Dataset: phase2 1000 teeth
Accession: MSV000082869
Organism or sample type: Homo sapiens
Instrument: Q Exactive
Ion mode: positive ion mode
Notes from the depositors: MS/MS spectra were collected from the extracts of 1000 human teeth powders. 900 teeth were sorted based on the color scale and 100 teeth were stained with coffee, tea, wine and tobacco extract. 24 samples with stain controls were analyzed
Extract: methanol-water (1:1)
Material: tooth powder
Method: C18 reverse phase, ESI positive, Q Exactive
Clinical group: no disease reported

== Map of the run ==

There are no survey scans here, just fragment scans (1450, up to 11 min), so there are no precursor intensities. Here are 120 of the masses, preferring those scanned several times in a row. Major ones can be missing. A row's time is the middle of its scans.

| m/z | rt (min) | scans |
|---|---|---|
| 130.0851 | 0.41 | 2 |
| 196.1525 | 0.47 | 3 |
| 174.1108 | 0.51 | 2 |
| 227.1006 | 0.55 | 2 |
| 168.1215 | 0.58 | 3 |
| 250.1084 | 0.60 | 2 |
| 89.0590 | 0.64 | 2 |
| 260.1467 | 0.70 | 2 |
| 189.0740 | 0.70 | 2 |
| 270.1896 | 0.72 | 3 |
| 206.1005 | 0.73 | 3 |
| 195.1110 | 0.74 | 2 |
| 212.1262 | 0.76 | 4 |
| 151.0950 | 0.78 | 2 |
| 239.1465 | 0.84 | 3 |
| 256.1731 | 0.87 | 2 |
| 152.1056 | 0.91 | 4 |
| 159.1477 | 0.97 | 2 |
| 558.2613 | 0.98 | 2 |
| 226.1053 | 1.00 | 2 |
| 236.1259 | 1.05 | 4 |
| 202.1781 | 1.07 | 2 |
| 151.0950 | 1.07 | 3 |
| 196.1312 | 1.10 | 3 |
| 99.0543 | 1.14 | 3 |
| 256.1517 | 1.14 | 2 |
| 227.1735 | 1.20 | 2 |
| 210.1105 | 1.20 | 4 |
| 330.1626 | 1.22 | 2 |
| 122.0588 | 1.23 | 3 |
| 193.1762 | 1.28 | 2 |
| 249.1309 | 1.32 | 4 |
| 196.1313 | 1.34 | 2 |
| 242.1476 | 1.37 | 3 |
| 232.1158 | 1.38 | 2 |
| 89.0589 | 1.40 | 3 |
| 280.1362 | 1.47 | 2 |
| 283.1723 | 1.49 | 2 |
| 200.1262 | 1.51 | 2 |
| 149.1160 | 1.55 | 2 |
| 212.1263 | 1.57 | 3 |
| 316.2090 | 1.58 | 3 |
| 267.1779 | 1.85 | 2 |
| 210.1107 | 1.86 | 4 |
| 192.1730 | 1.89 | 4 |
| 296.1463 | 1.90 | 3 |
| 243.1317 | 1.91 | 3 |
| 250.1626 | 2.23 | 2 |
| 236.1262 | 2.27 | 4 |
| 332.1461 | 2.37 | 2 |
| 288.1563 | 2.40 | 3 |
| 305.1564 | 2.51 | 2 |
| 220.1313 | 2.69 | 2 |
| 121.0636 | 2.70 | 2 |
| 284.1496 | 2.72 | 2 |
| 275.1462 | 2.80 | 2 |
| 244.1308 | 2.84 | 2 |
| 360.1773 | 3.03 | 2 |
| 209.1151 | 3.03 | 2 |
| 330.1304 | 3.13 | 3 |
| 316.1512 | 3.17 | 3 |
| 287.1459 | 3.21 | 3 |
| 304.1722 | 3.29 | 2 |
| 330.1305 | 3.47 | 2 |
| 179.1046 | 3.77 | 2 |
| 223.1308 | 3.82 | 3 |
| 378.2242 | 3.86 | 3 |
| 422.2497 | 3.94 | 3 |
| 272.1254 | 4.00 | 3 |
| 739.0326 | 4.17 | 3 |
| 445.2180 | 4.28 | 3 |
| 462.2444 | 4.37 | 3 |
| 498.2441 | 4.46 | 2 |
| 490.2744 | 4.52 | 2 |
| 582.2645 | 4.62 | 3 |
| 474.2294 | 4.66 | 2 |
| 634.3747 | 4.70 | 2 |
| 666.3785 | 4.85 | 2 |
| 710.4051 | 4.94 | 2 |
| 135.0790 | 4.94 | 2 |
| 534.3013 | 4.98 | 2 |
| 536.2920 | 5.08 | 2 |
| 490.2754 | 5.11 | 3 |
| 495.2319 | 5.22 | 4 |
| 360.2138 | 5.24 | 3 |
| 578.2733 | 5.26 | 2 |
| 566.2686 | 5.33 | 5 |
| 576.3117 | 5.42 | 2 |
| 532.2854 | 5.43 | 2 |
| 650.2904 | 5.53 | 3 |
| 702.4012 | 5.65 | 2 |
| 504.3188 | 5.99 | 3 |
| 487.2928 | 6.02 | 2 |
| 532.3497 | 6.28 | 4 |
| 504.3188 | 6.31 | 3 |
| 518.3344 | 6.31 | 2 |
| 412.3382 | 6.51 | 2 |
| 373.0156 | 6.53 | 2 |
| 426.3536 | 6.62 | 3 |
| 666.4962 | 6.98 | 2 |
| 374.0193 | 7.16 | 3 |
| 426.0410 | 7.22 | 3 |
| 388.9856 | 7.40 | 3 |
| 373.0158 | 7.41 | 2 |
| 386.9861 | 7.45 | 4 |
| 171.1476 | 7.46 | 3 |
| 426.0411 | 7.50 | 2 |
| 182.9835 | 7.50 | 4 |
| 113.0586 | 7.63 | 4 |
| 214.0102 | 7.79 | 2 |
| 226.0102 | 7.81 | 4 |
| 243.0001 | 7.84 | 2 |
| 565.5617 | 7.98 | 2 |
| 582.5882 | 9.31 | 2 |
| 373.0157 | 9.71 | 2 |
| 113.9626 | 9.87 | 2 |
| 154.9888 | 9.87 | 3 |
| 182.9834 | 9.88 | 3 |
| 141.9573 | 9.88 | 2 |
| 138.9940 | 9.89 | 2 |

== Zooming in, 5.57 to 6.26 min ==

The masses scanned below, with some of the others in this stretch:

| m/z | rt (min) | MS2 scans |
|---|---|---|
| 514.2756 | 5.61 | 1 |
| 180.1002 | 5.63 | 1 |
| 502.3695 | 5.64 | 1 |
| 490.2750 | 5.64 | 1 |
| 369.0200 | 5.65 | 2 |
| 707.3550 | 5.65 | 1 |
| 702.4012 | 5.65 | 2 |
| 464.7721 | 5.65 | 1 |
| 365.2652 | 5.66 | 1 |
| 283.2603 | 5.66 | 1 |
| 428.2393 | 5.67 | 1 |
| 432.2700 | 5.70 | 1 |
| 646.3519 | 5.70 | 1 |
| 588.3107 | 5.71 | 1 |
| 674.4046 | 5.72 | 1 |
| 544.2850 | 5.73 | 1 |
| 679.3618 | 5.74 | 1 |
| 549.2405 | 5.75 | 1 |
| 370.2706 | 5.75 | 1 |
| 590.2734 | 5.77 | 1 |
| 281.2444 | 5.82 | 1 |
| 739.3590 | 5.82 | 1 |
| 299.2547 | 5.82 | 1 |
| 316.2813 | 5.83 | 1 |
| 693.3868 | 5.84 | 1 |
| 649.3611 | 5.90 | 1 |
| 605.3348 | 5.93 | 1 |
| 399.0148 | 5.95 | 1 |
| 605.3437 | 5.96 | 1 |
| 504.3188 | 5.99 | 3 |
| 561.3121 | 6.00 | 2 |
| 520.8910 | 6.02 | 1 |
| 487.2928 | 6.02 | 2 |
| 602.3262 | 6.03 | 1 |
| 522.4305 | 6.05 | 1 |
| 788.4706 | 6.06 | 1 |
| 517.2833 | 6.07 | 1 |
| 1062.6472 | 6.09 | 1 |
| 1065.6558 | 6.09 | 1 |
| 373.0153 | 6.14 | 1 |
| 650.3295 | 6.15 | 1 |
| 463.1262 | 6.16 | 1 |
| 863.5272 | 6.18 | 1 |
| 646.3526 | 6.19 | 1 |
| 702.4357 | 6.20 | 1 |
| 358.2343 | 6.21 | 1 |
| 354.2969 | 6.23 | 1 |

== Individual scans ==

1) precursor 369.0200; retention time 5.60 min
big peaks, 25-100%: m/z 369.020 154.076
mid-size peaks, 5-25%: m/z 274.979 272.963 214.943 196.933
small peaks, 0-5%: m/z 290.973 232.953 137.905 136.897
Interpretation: Reads as inorganic or metal-containing ion. Estimated probability 0.80.

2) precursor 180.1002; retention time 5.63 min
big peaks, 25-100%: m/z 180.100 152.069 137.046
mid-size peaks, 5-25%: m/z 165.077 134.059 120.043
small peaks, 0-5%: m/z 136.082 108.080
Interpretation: Tentatively ethyl 4-(methylamino)benzoate, CCOC(=O)c1ccc(NC)cc1 (C10H13NO2, [M+H]+). Estimated probability 0.54.
Chance of each structure for C10H13NO2 [M+H]+: ethyl 4-(methylamino)benzoate, CCOC(=O)c1ccc(NC)cc1 54% | something else 46%
Peaks: m/z 108.080 C7H10N+ loss of C3H4O2 | m/z 120.043 C7H6NO+ loss of C3H8O | m/z 134.059 C8H8NO+ loss of C2H6O | m/z 137.046 C7H7NO2+• | m/z 152.069 C8H10NO2+ loss of C2H4 | m/z 165.077 C9H11NO2+• | m/z 180.100 C10H14NO2+ precursor

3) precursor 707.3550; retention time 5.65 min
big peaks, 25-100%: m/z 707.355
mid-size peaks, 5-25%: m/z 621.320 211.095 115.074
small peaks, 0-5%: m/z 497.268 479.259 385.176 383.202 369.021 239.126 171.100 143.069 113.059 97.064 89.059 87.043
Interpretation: Candidate ion formulas, none certain: C35H56NaO13+, score 0.55. If right, neutral C35H56O13, [M+Na]+. If C35H56NaO13+: assigned product ions: 497.268 C24H42NaO9+, 239.126 C13H19O4+, 211.095 C11H15O4+, 171.100 C9H15O3+, 143.069 C7H11O3+, 115.074 C6H11O2+, 113.059 C6H9O2+, 97.064 C6H9O+, 89.059 C4H9O2+. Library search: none.

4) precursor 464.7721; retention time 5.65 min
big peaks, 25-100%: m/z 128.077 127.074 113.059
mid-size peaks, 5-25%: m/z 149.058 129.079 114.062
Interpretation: Fragments with one fitting formula: 127.074 C7H11O2+, 113.059 C6H9O2+. No confident formula. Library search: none.

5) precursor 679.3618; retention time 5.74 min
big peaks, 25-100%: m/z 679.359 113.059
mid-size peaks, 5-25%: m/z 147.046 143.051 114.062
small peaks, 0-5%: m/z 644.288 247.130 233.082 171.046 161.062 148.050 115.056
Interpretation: Ion formula probably C36H55O12+. Estimated probability 0.66.
Peaks: m/z 113.059 C6H9O2+ | m/z 247.130 C15H19O3+ | m/z 679.359 C36H55O12+ precursor

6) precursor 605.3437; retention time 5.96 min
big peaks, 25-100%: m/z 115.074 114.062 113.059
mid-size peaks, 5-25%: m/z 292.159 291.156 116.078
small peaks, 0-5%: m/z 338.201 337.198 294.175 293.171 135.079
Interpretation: Fragments with one fitting formula: 115.074 C6H11O2+, 113.059 C6H9O2+. No confident formula. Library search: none.

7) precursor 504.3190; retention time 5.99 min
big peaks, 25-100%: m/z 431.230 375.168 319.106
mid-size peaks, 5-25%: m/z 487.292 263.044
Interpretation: Tentatively CC(C)(C)c1cc2c(c(C(C)(C)C)c1)OP(=O)(O)Oc1c(cc(C(C)(C)C)cc1C(C)(C)C)C2 (C29H43O4P, [M+NH4]+). Estimated probability 0.63.
Chance of each structure for C29H43O4P [M+NH4]+: CC(C)(C)c1cc2c(c(C(C)(C)C)c1)OP(=O)(O)Oc1c(cc(C(C)(C)C)cc1C(C)(C)C)C2 63% | something else 37%
Peaks: m/z 263.044 C13H12O4P+ | m/z 319.106 C17H20O4P+ | m/z 375.168 C21H28O4P+ | m/z 431.230 C25H36O4P+ loss of C4H11N | m/z 487.292 C29H44O4P+ loss of NH3

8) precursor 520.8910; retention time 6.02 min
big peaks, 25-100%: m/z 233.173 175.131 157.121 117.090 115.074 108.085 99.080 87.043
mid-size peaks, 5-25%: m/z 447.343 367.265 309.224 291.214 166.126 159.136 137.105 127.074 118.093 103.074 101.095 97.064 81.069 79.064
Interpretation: Fragments with one fitting formula: 157.121 C9H17O2+, 127.074 C7H11O2+, 117.090 C6H13O2+, 115.074 C6H11O2+, 103.074 C5H11O2+, 101.095 C6H13O+, 99.080 C6H11O+, 97.064 C6H9O+, 87.043 C4H7O2+, 81.069 C6H9+. No confident formula. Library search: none.

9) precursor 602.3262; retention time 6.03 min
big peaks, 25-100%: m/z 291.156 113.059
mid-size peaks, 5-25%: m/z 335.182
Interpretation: Tentatively C=C(C)C(=O)OCCOCCOCCOc1ccc(C(C)(C)c2ccc(OCCOCCOC(=O)C(=C)C)cc2)cc1 (C33H44O9, [M+NH4]+). Estimated probability 0.68.
Chance of each structure for C33H44O9 [M+NH4]+: C=C(C)C(=O)OCCOCCOCCOc1ccc(C(C)(C)c2ccc(OCCOCCOC(=O)C(=C)C)cc2)cc1 68% | something else 32%
Peaks: m/z 113.059 C6H9O2+ | m/z 291.156 C17H23O4+ | m/z 335.182 C19H27O5+

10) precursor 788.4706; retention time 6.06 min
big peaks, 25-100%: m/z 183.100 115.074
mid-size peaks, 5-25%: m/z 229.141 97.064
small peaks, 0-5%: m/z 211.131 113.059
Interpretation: Fragments with one fitting formula: 115.074 C6H11O2+, 97.064 C6H9O+. No confident formula. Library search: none.

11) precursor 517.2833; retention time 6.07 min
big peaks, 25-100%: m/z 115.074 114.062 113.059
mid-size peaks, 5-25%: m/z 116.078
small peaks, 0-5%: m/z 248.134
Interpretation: Fragments with one fitting formula: 115.074 C6H11O2+, 113.059 C6H9O2+. No confident formula. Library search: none.

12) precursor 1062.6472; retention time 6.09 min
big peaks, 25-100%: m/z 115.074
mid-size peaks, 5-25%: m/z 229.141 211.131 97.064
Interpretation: Fragments with one fitting formula: 115.074 C6H11O2+, 97.064 C6H9O+. No confident formula. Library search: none.

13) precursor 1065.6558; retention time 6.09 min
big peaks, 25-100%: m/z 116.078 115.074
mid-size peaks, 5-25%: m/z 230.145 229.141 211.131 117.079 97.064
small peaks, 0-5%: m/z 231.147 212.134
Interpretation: Fragments with one fitting formula: 115.074 C6H11O2+, 97.064 C6H9O+. No confident formula. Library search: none.

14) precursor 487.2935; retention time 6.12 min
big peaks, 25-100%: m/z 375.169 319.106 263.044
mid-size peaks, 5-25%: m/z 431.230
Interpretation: Appears at about the same time as scan 7, and the two masses fit one molecule, C29H43O4P, as [M+NH4]+ there and [M+H]+ here. Tentatively CC(C)(C)c1cc2c(c(C(C)(C)C)c1)OP(=O)(O)Oc1c(cc(C(C)(C)C)cc1C(C)(C)C)C2 (C29H43O4P, [M+H]+). Estimated probability 0.54.
Chance of each structure for C29H43O4P [M+H]+: CC(C)(C)c1cc2c(c(C(C)(C)C)c1)OP(=O)(O)Oc1c(cc(C(C)(C)C)cc1C(C)(C)C)C2 54% | CC(C)(C)c1ccc2c(C(C)(C)C)c1Cc1c(C(C)(C)C)ccc(c1C(C)(C)C)OP(=O)(O)O2 4% | COP1(=O)Oc2c(cc(C(C)(C)C)cc2C(C)(C)C)-c2cc(C(C)(C)C)cc(C(C)(C)C)c2O1 4% | CC(C)(C)c1cc2c(c(C(C)(C)C)c1)Cc1c(cc(C(C)(C)C)cc1C(C)(C)C)OP(=O)(O)O2 4% | something else 34%
Peaks: m/z 263.044 C13H12O4P+ | m/z 319.106 C17H20O4P+ | m/z 375.169 C21H28O4P+ | m/z 431.230 C25H36O4P+ loss of C4H8

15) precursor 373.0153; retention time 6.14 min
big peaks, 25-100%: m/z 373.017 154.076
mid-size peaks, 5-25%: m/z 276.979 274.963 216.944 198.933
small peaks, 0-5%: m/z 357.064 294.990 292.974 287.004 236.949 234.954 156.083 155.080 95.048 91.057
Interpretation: Reads as inorganic or metal-containing ion. Estimated probability 0.80.

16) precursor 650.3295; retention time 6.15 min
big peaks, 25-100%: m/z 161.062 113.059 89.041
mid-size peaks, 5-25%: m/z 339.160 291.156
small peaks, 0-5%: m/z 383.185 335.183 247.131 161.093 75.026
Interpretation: Candidate ion formulas, none certain: C34H52NO9S+, score 0.63. If C34H52NO9S+: assigned product ions: 383.185 C20H31O5S+, 339.160 C18H27O4S+, 335.183 C19H27O5+, 291.156 C17H23O4+, 247.131 C15H19O3+, 161.062 C7H13O2S+, 113.059 C6H9O2+, 89.041 C4H9S+. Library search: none.

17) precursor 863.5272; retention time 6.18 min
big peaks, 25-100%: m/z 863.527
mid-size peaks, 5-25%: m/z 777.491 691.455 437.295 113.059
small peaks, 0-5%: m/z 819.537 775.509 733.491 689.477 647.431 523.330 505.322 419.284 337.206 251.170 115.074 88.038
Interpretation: Fragments with one fitting formula: 113.059 C6H9O2+, 88.038 C3H6NO2+. No confident formula. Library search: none.

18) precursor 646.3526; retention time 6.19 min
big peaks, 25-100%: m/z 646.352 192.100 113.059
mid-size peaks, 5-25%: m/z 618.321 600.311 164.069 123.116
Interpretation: The ion is C35H52NO10+. Estimated probability 0.98. Class: Benzene and substituted derivatives. A better scan would help confirm this.
Peaks: m/z 113.059 C6H9O2+ | m/z 123.116 C9H15+ | m/z 164.069 C9H10NO2+ | m/z 192.100 C11H14NO2+ | m/z 600.311 C33H46NO9+ loss of C2H6O | m/z 618.321 C33H48NO10+ loss of C2H4 | m/z 646.352 C35H52NO10+ precursor

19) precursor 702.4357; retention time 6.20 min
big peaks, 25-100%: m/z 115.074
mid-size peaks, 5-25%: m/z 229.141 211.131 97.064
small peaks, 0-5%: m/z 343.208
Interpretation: [2M+NH4]+ of C18H30O6; a weak lead is tributyl (Z)-prop-1-ene-1,2,3-tricarboxylate, CCCCOC(=O)C=C(CC(=O)OCCCC)C(=O)OCCCC or something close to it. Another ion of the same compound would help confirm this. Estimated probability 0.50.
Peaks: m/z 97.064 C6H9O+ | m/z 115.074 C6H11O2+ | m/z 211.131 C12H19O3+ | m/z 229.141 C12H21O4+

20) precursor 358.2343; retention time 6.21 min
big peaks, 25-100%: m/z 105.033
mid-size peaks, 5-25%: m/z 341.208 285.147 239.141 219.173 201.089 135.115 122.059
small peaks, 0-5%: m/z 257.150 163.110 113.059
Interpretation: The ion is C22H32NO3+. Estimated probability 0.99.
Peaks: m/z 105.033 C7H5O+ | m/z 135.115 C10H15+ | m/z 163.110 C11H15O+ | m/z 201.089 C13H13O2+ | m/z 219.173 C15H23O+ | m/z 239.141 C17H19O+ | m/z 285.147 C18H21O3+ loss of C4H11N | m/z 341.208 C22H29O3+ loss of NH3

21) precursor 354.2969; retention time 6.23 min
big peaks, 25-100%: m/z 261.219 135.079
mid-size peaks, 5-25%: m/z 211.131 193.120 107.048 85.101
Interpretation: C21H40NO3+; most likely C21H36O3 as [M+NH4]+. No structure assigned. Estimated probability 0.98.
Peaks: m/z 85.101 C6H13+ | m/z 107.048 C7H7O+ | m/z 135.079 C9H11O+ | m/z 193.120 C12H17O2+ | m/z 211.131 C12H19O3+ | m/z 261.219 C18H29O+

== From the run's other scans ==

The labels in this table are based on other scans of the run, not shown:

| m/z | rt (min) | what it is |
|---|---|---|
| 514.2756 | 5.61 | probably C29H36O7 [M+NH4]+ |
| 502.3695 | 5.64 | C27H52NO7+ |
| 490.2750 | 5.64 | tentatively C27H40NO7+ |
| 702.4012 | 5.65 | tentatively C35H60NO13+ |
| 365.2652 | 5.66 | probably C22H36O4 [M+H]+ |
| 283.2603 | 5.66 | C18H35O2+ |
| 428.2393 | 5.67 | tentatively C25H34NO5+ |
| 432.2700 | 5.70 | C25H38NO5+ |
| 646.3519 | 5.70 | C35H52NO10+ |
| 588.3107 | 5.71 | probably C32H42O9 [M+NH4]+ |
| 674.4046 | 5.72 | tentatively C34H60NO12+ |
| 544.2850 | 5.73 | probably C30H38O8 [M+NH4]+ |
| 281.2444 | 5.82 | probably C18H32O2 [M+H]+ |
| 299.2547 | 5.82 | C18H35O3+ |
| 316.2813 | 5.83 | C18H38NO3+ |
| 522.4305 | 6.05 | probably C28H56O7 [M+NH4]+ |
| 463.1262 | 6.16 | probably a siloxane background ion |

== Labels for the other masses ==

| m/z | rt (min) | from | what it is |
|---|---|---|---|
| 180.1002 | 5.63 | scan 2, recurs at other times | tentatively ethyl 4-(methylamino)benzoate, C10H13NO2 [M+H]+ (perhaps background, or a peak's tail) |
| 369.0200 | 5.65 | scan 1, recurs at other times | probably an inorganic or metal-containing ion (perhaps background, or a peak's tail) |
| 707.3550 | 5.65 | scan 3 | unknown |
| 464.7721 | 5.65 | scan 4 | unknown |
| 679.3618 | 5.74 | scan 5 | tentatively C36H55O12+ |
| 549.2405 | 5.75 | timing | probably [M+Na]+ of the molecule that gives 544.2850 (C30H38O8) |
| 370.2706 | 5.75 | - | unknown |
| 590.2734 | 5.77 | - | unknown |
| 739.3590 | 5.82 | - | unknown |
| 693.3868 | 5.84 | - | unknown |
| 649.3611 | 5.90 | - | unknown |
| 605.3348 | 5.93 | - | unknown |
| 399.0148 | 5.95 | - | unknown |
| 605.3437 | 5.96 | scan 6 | unknown |
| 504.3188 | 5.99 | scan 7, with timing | probably [M+NH4]+ of the molecule that gives 487.2928 (C29H43O4P), usually a lab contaminant |
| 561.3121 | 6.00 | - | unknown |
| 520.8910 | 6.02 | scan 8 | unknown |
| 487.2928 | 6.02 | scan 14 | tentatively CC(C)(C)c1cc2c(c(C(C)(C)C)c1)OP(=O)(O)Oc1c(cc(C(C)(C)C)cc1C(C)(C)C)C2, C29H43O4P [M+H]+, usually a lab contaminant |
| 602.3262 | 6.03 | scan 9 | tentatively C=C(C)C(=O)OCCOCCOCCOc1ccc(C(C)(C)c2ccc(OCCOCCOC(=O)C(=C)C)cc2)cc1, C33H44O9 [M+NH4]+, usually a lab contaminant |
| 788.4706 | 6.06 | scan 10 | unknown |
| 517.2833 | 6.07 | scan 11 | unknown |
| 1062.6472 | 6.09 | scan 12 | unknown |
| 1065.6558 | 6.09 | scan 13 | unknown |
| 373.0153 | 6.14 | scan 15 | probably an inorganic or metal-containing ion |
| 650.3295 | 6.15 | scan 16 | unknown |
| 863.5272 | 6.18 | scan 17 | unknown |
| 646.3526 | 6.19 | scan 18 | probably C35H52NO10+ |
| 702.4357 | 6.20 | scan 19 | tentatively tributyl (Z)-prop-1-ene-1,2,3-tricarboxylate or an isomer, C18H30O6 [2M+NH4]+, usually a lab contaminant |
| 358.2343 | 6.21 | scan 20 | C22H32NO3+ |
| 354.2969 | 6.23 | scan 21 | probably C21H36O3 [M+NH4]+ |

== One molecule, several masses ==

- At 5.73 min, 2 masses probably come from one molecule, C30H38O8: 544.2850 [M+NH4]+ and 549.2405 [M+Na]+.
- At 6.02 min, 2 masses probably come from one molecule, tentatively CC(C)(C)c1cc2c(c(C(C)(C)C)c1)OP(=O)(O)Oc1c(cc(C(C)(C)C)cc1C(C)(C)C)C2 (C29H43O4P), usually a lab contaminant: 487.2928 [M+H]+ and 504.3188 [M+NH4]+.